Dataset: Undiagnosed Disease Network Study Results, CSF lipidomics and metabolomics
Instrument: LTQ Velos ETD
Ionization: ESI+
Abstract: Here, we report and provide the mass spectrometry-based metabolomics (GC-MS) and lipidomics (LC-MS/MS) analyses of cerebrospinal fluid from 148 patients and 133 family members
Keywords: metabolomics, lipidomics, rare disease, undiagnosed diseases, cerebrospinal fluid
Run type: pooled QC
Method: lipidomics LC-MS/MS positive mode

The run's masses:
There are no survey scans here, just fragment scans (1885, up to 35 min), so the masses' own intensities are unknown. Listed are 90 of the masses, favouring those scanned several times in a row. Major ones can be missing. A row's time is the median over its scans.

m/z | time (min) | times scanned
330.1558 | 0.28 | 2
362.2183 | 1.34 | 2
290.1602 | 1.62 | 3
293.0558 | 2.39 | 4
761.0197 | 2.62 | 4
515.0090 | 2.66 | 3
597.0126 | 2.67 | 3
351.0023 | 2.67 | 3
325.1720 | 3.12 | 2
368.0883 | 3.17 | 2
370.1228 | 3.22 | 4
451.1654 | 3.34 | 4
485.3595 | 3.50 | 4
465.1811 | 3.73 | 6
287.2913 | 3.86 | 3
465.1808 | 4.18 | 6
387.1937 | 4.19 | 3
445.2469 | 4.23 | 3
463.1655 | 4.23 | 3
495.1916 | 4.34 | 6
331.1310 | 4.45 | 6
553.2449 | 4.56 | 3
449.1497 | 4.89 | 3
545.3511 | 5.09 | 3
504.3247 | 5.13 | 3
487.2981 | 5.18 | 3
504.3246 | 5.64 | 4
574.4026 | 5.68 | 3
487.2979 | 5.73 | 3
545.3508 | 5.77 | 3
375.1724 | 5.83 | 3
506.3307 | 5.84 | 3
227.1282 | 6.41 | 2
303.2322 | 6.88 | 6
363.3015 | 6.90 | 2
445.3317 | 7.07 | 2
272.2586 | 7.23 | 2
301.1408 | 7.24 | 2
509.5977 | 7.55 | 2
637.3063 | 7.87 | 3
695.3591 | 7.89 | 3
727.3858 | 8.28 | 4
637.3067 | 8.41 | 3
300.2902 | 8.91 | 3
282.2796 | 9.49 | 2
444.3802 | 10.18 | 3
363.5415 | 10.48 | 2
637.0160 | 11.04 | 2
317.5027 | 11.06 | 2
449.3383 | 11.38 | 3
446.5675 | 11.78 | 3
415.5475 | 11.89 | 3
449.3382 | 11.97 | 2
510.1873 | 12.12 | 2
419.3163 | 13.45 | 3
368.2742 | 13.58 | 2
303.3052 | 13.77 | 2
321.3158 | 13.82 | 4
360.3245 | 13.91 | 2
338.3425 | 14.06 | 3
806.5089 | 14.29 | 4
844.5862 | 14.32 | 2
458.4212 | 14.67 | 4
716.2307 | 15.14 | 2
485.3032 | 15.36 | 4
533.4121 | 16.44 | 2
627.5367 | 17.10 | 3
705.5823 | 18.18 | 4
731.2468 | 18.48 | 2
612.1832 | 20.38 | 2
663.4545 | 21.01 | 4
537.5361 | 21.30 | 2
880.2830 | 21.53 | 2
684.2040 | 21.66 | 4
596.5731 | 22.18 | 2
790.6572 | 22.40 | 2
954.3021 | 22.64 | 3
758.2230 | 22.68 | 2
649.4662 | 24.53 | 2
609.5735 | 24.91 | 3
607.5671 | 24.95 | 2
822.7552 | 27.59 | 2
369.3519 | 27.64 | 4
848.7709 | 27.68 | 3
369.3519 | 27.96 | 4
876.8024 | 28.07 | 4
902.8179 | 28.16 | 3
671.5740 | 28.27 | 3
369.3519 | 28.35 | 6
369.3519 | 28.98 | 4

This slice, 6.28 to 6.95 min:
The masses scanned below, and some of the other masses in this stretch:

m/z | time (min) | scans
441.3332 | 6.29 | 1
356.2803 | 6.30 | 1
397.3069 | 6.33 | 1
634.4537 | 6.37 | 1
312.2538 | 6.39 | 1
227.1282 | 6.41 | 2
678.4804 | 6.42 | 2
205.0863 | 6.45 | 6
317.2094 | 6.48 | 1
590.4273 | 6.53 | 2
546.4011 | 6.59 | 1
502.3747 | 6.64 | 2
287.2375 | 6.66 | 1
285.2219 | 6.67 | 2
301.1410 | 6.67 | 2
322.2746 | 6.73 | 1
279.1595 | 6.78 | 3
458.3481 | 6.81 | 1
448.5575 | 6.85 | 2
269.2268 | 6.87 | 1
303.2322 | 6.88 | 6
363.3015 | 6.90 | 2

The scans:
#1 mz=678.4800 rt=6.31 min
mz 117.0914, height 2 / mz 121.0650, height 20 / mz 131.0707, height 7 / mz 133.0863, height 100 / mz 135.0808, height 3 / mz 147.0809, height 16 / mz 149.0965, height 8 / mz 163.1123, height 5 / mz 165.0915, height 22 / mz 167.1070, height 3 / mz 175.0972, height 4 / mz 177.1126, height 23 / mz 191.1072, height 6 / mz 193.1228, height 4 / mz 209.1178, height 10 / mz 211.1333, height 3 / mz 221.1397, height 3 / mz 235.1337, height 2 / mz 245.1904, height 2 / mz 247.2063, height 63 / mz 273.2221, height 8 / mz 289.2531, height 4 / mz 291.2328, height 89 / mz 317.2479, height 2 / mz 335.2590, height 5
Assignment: Tentatively CCCCCCCCCc1ccc(OCCOCCOCCOCCOCCOCCOCCOCCOCCOCCO)cc1 or a related isomer (C35H64O11, [M+NH4]+). Class: Phenol ethers.
Fragment ions: 121.0650: C8H9O+; 131.0707: C6H11O3+; 133.0863: C6H13O3+; 147.0809: C10H11O+; 149.0965: C10H13O+; 163.1123: C11H15O+; 165.0915: C10H13O2+; 175.0972: C8H15O4+; 177.1126: C8H17O4+; 191.1072: C12H15O2+; 193.1228: C12H17O2+; 209.1178: C12H17O3+; 247.2063: C17H27O+; 273.2221: C19H29O+; 291.2328: C19H31O2+; 335.2590: C21H35O3+
Possible structures for C35H64O11 [M+NH4]+ (probability): CCCCCCCCCc1ccc(OCCOCCOCCOCCOCCOCCOCCOCCOCCOCCO)cc1 (34%); CC(C)CC(C)CC(C)c1ccc(OCCOCCOCCOCCOCCOCCOCCOCCOCCOCCO)cc1 (6%); CCC(C)CCC(CC)c1ccc(OCCOCCOCCOCCOCCOCCOCCOCCOCCOCCO)cc1 (6%); CCCCCCC(C)(C)c1ccc(OCCOCCOCCOCCOCCOCCOCCOCCOCCOCCO)cc1 (4%); CC(C)CCCCCCc1ccc(OCCOCCOCCOCCOCCOCCOCCOCCOCCOCCO)cc1 (3%); other (47%)

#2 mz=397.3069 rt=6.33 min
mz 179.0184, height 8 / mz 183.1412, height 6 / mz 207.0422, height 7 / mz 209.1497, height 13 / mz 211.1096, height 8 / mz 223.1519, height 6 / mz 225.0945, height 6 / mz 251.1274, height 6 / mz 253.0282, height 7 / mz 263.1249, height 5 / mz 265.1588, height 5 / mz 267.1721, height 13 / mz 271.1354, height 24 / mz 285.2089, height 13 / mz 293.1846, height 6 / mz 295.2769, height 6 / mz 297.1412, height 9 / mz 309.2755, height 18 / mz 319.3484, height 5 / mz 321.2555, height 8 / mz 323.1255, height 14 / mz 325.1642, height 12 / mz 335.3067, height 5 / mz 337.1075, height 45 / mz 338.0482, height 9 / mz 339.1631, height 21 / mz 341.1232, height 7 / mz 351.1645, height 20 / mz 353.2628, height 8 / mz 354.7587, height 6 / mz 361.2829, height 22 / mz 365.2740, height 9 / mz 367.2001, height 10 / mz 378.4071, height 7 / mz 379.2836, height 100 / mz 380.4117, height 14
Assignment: Ion formula C22H41N2O4+; adduct and structure open. This ion alone may not settle the call. Much of the strong signal is not assigned to this ion.

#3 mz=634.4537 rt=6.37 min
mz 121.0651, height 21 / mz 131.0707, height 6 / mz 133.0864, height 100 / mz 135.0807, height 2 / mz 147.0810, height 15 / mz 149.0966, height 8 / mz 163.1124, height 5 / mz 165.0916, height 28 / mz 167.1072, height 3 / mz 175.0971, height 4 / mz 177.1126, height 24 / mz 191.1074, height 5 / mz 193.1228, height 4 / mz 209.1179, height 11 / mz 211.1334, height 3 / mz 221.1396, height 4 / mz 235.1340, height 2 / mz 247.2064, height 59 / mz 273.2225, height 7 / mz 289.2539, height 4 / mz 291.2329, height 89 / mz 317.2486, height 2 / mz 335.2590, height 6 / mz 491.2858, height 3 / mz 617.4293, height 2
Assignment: Tentatively Nonoxynol-9, CCCCCCCCCc1ccc(OCCOCCOCCOCCOCCOCCOCCOCCOCCO)cc1 (C33H60O10, [M+NH4]+). Class: Phenol ethers.
Fragment ions: 121.0651: C8H9O+; 131.0707: C6H11O3+; 133.0864: C6H13O3+; 147.0810: C10H11O+; 149.0966: C10H13O+; 163.1124: C11H15O+; 165.0916: C10H13O2+; 177.1126: C8H17O4+; 191.1074: C12H15O2+; 193.1228: C12H17O2+; 209.1179: C12H17O3+; 221.1396: C10H21O5+; 247.2064: C17H27O+; 273.2225: C19H29O+; 291.2329: C19H31O2+; 335.2590: C21H35O3+
Possible structures for C33H60O10 [M+NH4]+ (probability): Nonoxynol-9, CCCCCCCCCc1ccc(OCCOCCOCCOCCOCCOCCOCCOCCOCCO)cc1 (52%); CCC(C)CCC(CC)c1ccc(OCCOCCOCCOCCOCCOCCOCCOCCOCCO)cc1 (7%); CCC(C)CC(C)(CC)c1ccc(OCCOCCOCCOCCOCCOCCOCCOCCOCCO)cc1 (6%); CCCCCCC(C)(C)c1ccc(OCCOCCOCCOCCOCCOCCOCCOCCOCCO)cc1 (5%); other (30%)

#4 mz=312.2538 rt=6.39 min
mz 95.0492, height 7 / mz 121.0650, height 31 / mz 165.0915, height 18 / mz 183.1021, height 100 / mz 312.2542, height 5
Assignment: Tentatively NP-40, CC(C)(C)CC(C)(C)c1ccc(OCCOCCO)cc1 (C18H30O3, [M+NH4]+).
Fragment ions: 95.0492: C6H7O+; 121.0650: C8H9O+; 165.0915: C10H13O2+; 183.1021: C10H15O3+; 312.2542: C18H34NO3+ (precursor)
Possible structures for C18H30O3 [M+NH4]+ (probability): NP-40, CC(C)(C)CC(C)(C)c1ccc(OCCOCCO)cc1 (50%); other (50%)

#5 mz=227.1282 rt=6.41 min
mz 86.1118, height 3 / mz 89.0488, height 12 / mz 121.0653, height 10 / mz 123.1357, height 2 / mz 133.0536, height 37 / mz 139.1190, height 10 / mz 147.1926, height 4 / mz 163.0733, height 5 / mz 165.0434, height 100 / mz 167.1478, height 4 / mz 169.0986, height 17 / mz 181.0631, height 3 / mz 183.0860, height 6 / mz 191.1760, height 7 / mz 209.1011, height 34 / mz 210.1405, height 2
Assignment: Ion formula C12H19O4+; adduct and structure open. This scan alone may not settle the call. Much of the strong signal is not assigned to this ion.

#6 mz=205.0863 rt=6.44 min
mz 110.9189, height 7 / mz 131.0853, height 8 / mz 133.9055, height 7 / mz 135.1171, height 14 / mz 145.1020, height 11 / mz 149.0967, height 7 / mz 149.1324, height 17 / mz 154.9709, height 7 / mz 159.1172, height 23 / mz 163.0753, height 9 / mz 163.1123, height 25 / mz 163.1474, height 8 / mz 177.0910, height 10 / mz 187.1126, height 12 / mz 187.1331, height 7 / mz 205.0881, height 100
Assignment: Best ion formula, uncertain: C12H13O3+. This scan alone may not settle the call.

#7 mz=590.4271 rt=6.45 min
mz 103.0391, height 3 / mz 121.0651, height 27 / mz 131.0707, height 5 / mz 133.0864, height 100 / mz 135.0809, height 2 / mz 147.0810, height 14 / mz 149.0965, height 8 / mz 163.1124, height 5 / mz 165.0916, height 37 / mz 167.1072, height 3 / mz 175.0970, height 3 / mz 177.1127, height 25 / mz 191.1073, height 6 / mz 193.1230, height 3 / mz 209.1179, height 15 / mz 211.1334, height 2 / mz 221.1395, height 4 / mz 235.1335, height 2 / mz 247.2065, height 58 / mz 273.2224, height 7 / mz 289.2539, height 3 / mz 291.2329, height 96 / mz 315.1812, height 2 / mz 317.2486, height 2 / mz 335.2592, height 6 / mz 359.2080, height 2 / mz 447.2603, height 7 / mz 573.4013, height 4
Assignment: Tentatively CCCCCCCCCc1ccc(OCCOCCOCCOCCOCCOCCOCCOCCO)cc1 or a related isomer (C31H56O9, [M+NH4]+).
Fragment ions: 121.0651: C8H9O+; 131.0707: C6H11O3+; 147.0810: C10H11O+; 149.0965: C10H13O+; 163.1124: C11H15O+; 165.0916: C10H13O2+; 191.1073: C12H15O2+; 209.1179: C12H17O3+; 247.2065: C17H27O+; 273.2224: C19H29O+; 291.2329: C19H31O2+; 447.2603: C22H39O9+
Possible structures for C31H56O9 [M+NH4]+ (probability): CCCCCCCCCc1ccc(OCCOCCOCCOCCOCCOCCOCCOCCO)cc1 (32%); CCCCCCC(C)(C)c1ccc(OCCOCCOCCOCCOCCOCCOCCOCCO)cc1 (6%); CCC(C)CCC(CC)c1ccc(OCCOCCOCCOCCOCCOCCOCCOCCO)cc1 (4%); CCCCC(CCCC)c1ccc(OCCOCCOCCOCCOCCOCCOCCOCCO)cc1 (4%); CCCCCC(C)(CC)c1ccc(OCCOCCOCCOCCOCCOCCOCCOCCO)cc1 (3%); other (51%)

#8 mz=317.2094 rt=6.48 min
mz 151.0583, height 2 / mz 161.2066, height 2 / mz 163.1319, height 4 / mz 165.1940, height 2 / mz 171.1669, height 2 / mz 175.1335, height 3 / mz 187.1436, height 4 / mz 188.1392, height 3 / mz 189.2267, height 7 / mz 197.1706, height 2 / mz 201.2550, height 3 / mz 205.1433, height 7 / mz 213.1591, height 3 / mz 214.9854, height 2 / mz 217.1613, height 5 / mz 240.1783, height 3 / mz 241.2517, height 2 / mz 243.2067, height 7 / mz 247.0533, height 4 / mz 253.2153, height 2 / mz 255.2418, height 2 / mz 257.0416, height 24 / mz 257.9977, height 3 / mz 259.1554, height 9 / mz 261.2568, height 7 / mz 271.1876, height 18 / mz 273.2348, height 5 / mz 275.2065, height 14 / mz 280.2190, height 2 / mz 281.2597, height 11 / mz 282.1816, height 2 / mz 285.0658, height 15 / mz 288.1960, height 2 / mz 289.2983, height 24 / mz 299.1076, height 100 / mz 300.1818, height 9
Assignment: Best ion formula, uncertain: C18H30NaO3+. This ion alone may not settle the call.

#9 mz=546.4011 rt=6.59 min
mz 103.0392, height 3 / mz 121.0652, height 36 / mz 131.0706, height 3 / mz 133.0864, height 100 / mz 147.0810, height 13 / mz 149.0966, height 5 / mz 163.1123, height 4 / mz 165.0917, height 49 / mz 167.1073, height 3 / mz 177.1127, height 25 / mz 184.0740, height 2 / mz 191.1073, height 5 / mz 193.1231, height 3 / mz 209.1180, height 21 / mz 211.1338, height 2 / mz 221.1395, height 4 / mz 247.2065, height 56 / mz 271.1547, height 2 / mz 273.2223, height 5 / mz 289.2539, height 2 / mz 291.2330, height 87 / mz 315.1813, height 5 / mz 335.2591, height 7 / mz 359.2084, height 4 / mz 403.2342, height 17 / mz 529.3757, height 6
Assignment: Tentatively CCCCCCCCCc1ccc(OCCOCCOCCOCCOCCOCCOCCO)cc1 or a related isomer (C29H52O8, [M+NH4]+).
Fragment ions: 121.0652: C8H9O+; 147.0810: C10H11O+; 149.0966: C10H13O+; 165.0917: C10H13O2+; 191.1073: C12H15O2+; 209.1180: C12H17O3+; 247.2065: C17H27O+; 273.2223: C19H29O+; 291.2330: C19H31O2+; 315.1813: C16H27O6+; 359.2084: C18H31O7+; 403.2342: C20H35O8+; 529.3757: C29H53O8+ (NH3 lost)
Possible structures for C29H52O8 [M+NH4]+ (probability): CCCCCCCCCc1ccc(OCCOCCOCCOCCOCCOCCOCCO)cc1 (21%); CCCCCCC(C)(C)c1ccc(OCCOCCOCCOCCOCCOCCOCCO)cc1 (17%); other (62%)

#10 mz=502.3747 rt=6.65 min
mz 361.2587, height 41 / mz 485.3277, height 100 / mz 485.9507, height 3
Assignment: Ion formula C27H52NO7+; adduct and structure open. This scan alone may not settle the call. Much of the strong signal is not assigned to this ion.

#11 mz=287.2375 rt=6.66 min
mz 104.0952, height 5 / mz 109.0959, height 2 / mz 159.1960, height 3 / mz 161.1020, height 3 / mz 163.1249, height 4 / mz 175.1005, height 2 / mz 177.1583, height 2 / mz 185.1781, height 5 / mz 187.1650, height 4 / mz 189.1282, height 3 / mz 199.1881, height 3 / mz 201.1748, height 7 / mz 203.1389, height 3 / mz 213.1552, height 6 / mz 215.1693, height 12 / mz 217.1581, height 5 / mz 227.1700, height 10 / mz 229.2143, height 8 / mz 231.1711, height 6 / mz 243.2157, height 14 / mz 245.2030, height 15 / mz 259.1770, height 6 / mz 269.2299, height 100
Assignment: Best ion formula, uncertain: C20H31O+.

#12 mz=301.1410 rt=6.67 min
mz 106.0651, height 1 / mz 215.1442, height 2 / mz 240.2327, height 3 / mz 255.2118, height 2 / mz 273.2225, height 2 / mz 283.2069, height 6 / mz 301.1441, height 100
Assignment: Ion formula C16H22NaO4+; adduct and structure open. This ion alone may not settle the call.

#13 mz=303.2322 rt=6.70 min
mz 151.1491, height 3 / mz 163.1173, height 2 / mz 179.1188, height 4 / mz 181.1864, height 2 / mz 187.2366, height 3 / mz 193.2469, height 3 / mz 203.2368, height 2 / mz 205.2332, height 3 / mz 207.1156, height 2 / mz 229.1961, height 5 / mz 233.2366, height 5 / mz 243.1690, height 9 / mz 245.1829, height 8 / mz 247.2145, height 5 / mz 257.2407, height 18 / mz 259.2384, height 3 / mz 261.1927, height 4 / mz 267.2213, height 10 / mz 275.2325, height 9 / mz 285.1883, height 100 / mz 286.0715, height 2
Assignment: Best ion formula, uncertain: C20H31O2+. Much of the strong signal is not assigned to this ion.

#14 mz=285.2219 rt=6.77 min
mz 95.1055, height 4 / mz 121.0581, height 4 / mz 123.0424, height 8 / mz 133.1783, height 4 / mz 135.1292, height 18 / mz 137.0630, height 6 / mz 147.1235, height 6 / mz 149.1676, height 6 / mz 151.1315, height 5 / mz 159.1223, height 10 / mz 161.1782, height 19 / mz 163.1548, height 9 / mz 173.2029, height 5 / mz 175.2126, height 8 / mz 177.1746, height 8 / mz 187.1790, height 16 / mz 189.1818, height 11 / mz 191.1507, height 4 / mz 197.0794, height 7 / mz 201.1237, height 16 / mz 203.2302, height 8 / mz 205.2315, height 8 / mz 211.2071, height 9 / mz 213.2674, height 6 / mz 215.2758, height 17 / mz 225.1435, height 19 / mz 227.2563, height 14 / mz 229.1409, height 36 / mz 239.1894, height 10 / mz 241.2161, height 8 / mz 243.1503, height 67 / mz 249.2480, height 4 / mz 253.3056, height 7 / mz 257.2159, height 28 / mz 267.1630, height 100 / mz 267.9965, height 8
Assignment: Best ion formula, uncertain: C20H29O+. This scan alone may not settle the call. Much of the strong signal is not assigned to this ion.

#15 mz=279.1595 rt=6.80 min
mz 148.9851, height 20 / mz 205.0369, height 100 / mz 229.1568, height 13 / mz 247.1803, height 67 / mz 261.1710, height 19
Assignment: Ion formula C16H23O4+; adduct and structure open. This scan alone may not settle the call. Much of the strong signal is not assigned to this ion.

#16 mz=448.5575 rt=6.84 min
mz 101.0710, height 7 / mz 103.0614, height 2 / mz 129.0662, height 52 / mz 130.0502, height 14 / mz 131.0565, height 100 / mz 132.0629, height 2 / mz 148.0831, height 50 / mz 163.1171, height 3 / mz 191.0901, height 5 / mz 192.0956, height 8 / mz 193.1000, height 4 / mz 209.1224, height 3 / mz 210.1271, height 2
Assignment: By mass alone: 130.0502 C5H8NO3+, 129.0662 C5H9N2O2+, 101.0710 C4H9N2O+. No confident formula. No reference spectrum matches.

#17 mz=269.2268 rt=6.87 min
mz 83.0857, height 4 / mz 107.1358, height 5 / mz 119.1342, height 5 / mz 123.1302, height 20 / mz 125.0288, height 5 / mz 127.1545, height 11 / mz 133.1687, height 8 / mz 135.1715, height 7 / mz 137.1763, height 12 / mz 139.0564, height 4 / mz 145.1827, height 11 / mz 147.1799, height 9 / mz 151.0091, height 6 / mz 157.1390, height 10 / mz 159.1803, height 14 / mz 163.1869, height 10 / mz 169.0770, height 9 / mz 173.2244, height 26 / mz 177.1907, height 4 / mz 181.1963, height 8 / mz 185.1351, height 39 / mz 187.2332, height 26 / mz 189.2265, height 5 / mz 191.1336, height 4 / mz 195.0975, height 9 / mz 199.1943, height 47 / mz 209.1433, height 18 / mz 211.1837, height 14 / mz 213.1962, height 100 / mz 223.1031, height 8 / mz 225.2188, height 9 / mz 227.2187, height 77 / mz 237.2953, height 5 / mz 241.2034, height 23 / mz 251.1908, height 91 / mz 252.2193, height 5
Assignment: Best ion formula, uncertain: C20H29+. This scan alone may not settle the call. Much of the strong signal is not assigned to this ion.

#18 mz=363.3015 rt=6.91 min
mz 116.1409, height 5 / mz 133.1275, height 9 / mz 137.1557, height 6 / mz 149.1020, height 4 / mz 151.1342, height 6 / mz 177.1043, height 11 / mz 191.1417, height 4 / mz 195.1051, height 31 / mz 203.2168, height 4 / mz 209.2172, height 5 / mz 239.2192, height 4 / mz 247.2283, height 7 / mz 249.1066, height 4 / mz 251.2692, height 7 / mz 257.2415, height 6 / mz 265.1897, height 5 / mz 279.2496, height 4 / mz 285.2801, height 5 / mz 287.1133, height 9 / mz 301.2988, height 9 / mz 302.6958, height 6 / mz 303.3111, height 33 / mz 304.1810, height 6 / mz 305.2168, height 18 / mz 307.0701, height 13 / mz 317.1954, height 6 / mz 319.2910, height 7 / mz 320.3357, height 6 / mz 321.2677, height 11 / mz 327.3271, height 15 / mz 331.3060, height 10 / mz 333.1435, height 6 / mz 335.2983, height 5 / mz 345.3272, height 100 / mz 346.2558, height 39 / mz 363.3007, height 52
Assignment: Best ion formula, uncertain: C22H39N2O2+. This scan alone may not settle the call. Much of the strong signal is not assigned to this ion.

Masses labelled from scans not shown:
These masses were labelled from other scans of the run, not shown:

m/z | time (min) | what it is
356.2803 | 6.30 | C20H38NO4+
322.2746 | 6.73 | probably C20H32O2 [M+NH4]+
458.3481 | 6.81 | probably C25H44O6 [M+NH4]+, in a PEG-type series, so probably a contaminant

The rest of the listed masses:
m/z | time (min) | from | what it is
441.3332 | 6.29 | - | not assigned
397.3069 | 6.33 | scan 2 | probably C22H41N2O4+ (the spectrum may be mixed)
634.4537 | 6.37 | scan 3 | tentatively Nonoxynol-9, C33H60O10 [M+NH4]+, usually a lab contaminant
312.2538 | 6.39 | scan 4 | tentatively NP-40, C18H30O3 [M+NH4]+, usually a lab contaminant
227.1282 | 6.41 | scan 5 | probably C12H19O4+ (the spectrum may be mixed)
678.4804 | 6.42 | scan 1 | tentatively CCCCCCCCCc1ccc(OCCOCCOCCOCCOCCOCCOCCOCCOCCOCCO)cc1 or an isomer, C35H64O11 [M+NH4]+, usually a lab contaminant
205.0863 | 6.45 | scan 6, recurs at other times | tentatively C12H13O3+ (perhaps background, or a peak's tail)
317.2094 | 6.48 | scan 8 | tentatively C18H30NaO3+
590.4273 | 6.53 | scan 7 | tentatively CCCCCCCCCc1ccc(OCCOCCOCCOCCOCCOCCOCCOCCO)cc1 or an isomer, C31H56O9 [M+NH4]+, usually a lab contaminant
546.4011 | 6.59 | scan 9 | tentatively CCCCCCCCCc1ccc(OCCOCCOCCOCCOCCOCCOCCO)cc1 or an isomer, C29H52O8 [M+NH4]+, usually a lab contaminant
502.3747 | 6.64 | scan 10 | probably C27H52NO7+ (the spectrum may be mixed), in a PEG-type series, so probably a contaminant
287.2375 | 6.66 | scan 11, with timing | probably [M+H-H2O]+ of the molecule that gives 322.2746 (C20H32O2)
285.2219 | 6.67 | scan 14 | tentatively C20H29O+ (the spectrum may be mixed)
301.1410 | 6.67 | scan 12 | probably C16H22NaO4+
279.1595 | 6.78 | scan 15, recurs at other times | probably C16H23O4+ (the spectrum may be mixed) (perhaps background, or a peak's tail)
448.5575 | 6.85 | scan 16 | not assigned
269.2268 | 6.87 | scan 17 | tentatively C20H29+ (the spectrum may be mixed)
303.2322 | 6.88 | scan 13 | tentatively C20H31O2+ (the spectrum may be mixed)
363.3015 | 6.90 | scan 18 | tentatively C22H39N2O2+ (the spectrum may be mixed)

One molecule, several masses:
- At 6.73 min, 2 masses probably come from one molecule, C20H32O2: 322.2746 [M+NH4]+ and 287.2375 [M+H-H2O]+.